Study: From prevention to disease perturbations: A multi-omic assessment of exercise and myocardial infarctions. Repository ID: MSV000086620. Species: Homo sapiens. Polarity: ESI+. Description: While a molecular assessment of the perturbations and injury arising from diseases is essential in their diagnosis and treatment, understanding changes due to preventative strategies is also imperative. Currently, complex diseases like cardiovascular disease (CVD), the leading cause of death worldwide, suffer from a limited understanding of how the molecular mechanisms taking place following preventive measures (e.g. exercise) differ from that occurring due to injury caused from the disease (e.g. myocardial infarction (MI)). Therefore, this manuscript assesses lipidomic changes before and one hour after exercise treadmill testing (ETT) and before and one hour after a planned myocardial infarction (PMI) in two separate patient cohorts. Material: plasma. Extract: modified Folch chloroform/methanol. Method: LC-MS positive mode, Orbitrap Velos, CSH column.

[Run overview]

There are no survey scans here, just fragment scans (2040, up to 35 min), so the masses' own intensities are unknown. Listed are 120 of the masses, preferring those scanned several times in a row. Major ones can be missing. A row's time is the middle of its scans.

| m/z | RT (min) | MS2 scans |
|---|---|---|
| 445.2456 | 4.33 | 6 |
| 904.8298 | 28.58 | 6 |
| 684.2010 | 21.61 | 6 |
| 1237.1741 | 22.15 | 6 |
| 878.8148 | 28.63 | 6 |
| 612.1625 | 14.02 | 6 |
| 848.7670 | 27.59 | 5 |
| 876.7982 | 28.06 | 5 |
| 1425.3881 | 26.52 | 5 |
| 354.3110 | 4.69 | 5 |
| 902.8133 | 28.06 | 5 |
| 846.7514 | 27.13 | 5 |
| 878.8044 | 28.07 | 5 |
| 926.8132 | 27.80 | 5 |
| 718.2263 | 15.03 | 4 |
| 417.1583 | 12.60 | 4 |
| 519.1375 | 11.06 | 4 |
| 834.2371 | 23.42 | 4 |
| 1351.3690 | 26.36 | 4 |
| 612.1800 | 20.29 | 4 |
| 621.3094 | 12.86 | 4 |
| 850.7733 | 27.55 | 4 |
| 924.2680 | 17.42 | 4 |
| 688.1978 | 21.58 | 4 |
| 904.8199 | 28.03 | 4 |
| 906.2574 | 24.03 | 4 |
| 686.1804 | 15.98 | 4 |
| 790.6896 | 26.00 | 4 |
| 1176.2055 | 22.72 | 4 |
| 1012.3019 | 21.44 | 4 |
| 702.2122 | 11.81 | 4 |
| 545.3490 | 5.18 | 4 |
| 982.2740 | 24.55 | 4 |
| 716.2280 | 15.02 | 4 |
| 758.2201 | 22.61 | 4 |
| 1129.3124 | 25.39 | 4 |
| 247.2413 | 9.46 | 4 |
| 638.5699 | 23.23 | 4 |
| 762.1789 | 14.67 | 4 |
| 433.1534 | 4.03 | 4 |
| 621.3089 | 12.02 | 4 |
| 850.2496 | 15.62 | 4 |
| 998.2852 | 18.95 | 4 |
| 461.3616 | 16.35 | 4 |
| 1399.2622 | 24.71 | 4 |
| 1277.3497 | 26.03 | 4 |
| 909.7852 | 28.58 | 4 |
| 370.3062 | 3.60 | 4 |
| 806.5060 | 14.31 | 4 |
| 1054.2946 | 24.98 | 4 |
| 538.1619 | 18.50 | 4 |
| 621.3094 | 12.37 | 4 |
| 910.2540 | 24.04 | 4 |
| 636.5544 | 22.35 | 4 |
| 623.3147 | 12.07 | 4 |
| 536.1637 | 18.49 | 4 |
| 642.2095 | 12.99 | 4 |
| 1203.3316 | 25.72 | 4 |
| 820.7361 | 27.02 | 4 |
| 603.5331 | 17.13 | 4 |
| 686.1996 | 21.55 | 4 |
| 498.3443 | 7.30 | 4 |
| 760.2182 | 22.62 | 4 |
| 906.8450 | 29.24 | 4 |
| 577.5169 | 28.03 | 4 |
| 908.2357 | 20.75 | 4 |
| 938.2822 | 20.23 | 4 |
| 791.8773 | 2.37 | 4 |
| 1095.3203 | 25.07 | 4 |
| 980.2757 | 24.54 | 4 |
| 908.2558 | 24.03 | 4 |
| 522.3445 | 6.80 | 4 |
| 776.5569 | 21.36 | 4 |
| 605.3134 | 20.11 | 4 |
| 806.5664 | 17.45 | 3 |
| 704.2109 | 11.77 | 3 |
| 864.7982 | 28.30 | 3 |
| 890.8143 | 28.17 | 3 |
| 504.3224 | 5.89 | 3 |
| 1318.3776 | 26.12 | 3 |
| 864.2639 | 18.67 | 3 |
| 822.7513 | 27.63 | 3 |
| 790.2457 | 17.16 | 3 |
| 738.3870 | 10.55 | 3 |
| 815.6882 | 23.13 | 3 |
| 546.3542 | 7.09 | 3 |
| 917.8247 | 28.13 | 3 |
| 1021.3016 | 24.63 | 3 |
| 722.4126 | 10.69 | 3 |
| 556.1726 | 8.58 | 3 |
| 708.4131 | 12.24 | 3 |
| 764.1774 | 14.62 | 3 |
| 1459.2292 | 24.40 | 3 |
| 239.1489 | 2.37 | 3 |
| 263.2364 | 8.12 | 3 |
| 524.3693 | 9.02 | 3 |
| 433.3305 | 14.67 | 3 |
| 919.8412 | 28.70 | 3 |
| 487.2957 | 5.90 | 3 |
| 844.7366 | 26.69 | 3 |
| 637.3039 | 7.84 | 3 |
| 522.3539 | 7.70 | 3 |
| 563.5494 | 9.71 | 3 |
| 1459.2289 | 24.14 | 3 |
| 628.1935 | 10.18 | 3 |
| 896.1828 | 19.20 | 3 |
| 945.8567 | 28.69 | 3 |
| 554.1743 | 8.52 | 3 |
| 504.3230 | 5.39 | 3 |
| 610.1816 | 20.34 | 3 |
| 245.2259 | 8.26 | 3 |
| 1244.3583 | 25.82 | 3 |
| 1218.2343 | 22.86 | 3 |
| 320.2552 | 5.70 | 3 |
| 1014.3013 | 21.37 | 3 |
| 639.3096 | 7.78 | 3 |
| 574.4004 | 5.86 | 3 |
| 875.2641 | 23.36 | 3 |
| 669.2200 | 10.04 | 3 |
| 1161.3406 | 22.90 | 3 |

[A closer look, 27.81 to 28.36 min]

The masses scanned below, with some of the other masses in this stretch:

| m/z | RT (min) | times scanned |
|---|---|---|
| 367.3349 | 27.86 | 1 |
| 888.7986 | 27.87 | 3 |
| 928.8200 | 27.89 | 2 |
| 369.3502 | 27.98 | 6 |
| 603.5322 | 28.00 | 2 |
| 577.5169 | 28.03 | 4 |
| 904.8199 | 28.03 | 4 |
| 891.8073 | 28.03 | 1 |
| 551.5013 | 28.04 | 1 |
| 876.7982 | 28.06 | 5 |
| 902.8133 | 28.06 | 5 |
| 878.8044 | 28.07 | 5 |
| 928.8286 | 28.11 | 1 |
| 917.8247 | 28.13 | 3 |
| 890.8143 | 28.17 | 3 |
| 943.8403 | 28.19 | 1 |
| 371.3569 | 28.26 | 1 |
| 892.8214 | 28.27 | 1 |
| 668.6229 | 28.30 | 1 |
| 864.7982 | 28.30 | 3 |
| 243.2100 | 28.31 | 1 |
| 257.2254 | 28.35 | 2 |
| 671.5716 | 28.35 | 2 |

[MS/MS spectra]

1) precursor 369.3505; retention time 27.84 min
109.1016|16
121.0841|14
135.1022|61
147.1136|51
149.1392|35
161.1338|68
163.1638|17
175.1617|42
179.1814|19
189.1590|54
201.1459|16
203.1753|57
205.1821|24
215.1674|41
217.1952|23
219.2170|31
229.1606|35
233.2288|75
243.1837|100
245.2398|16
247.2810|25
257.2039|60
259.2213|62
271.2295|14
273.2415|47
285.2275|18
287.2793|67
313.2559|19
Tentative composition C27H45+. This scan alone may not settle the call. Much of the strong signal is not assigned to this ion.

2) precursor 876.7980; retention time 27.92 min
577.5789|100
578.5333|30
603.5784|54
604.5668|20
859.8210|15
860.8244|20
Tentative composition C55H106NO6+.

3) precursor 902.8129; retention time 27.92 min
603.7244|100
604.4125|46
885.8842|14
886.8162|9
Tentative composition C57H108NO6+.

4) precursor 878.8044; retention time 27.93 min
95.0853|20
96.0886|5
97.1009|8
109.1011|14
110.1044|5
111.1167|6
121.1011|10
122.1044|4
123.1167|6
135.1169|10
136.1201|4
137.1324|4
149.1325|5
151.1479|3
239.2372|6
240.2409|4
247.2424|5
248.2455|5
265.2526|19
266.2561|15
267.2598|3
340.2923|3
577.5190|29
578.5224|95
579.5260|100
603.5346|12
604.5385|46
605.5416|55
Ion formula C55H106NO6+; adduct and structure open. The selected precursor is its M+2 isotope peak.

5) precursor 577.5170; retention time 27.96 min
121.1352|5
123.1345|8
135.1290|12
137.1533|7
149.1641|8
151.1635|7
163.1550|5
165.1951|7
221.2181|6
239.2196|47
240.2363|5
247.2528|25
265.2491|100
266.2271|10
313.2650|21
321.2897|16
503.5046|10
Tentative composition C37H69O4+. This scan alone may not settle the call. Much of the strong signal is not assigned to this ion.

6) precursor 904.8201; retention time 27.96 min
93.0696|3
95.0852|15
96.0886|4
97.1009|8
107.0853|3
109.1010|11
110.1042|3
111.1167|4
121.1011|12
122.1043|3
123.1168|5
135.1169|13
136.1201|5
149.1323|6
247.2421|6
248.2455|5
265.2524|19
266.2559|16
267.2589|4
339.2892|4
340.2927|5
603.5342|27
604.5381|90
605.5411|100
Tentative composition C57H108NO6+. The selected precursor is its M+2 isotope peak.

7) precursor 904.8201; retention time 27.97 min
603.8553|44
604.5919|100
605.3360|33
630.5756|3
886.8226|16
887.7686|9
Tentative composition C57H108NO6+. The selected precursor is its M+2 isotope peak.

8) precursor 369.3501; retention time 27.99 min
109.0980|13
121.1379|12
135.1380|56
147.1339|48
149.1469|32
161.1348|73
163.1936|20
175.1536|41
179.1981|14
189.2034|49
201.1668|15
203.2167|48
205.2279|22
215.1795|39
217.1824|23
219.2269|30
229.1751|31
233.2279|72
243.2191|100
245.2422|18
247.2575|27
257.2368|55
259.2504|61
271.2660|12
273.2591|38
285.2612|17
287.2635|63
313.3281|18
Tentative composition C27H45+. This scan alone may not settle the call. Much of the strong signal is not assigned to this ion.

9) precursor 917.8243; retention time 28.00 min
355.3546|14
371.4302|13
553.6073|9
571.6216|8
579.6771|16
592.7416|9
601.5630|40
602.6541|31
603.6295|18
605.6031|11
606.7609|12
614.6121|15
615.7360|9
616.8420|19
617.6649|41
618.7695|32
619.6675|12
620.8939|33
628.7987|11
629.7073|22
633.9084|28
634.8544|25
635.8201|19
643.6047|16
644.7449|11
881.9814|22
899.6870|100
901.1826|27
Tentative composition C57H109N2O6+. This scan alone may not settle the call.

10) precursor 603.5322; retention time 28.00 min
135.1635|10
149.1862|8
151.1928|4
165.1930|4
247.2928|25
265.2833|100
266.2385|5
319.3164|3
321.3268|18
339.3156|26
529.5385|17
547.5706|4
Tentative composition C39H71O4+. This scan alone may not settle the call. Much of the strong signal is not assigned to this ion.

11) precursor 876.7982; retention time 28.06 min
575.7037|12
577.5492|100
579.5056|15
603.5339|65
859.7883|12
Ion formula C55H106NO6+; adduct and structure open. This scan alone may not settle the call. Much of the strong signal is not assigned to this ion.

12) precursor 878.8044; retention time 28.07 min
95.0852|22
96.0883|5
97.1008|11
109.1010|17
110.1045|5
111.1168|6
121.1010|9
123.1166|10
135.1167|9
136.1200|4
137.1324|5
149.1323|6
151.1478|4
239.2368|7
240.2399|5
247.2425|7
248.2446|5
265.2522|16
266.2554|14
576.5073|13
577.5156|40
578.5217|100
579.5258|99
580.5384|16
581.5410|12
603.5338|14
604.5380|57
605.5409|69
Ion formula C55H106NO6+; adduct and structure open. The selected precursor is its M+2 isotope peak.

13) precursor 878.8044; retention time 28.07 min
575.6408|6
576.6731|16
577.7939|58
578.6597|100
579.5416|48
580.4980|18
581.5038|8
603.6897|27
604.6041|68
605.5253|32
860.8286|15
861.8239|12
Tentative composition C55H106NO6+. The selected precursor is its M+2 isotope peak.

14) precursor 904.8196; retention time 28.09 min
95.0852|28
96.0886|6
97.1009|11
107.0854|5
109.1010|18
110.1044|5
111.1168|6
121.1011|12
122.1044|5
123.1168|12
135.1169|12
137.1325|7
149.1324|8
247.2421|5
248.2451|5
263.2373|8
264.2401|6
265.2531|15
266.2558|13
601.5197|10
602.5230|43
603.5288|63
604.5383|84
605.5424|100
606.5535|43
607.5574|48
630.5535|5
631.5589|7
Tentative composition C57H108NO6+. The selected precursor is its M+2 isotope peak.

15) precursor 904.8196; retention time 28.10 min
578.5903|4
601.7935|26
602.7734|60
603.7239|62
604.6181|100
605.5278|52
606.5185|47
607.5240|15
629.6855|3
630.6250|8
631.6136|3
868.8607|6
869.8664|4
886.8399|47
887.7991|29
Ion formula C57H108NO6+; adduct and structure open. The selected precursor is its M+2 isotope peak.

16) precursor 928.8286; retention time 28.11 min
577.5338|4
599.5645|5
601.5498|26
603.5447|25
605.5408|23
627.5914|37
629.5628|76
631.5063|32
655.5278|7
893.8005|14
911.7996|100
Tentative composition C59H110NO6+.

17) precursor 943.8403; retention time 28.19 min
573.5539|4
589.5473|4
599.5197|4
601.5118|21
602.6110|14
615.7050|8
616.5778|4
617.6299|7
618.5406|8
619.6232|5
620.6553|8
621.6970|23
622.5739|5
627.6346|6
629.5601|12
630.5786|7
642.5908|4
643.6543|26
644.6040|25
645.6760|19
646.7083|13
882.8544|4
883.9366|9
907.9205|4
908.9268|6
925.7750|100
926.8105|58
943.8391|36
Tentative composition C59H111N2O6+. This ion alone may not settle the call.

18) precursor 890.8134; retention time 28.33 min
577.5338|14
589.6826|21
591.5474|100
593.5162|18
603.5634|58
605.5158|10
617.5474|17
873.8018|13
Tentative composition C56H108NO6+. This scan alone may not settle the call.

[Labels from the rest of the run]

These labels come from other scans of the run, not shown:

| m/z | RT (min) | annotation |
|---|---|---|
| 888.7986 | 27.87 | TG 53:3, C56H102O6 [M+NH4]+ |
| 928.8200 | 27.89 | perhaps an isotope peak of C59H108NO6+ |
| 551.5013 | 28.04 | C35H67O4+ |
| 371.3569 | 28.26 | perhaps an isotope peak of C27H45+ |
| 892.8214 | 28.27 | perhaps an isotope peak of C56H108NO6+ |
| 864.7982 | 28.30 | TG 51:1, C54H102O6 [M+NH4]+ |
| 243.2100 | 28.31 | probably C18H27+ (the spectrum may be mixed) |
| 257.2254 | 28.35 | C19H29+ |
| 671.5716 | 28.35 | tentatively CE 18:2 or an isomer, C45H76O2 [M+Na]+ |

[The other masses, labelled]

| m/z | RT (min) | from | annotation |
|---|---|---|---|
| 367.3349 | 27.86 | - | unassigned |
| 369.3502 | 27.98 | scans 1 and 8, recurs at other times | tentatively C27H45+ (the spectrum may be mixed) (perhaps background, or a peak's tail) |
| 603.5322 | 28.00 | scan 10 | tentatively C39H71O4+ (the spectrum may be mixed) |
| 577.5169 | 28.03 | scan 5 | tentatively C37H69O4+ (the spectrum may be mixed) |
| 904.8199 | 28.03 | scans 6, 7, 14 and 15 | perhaps an isotope peak of C57H108NO6+ |
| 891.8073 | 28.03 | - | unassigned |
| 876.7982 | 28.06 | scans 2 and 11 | tentatively C55H106NO6+ |
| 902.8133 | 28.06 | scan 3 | tentatively C57H108NO6+ |
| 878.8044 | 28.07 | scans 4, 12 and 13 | perhaps an isotope peak of C55H106NO6+ |
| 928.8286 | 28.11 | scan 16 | tentatively C59H110NO6+ |
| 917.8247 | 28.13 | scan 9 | tentatively C57H109N2O6+ |
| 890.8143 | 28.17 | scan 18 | tentatively C56H108NO6+ |
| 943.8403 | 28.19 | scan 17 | tentatively C59H111N2O6+ |
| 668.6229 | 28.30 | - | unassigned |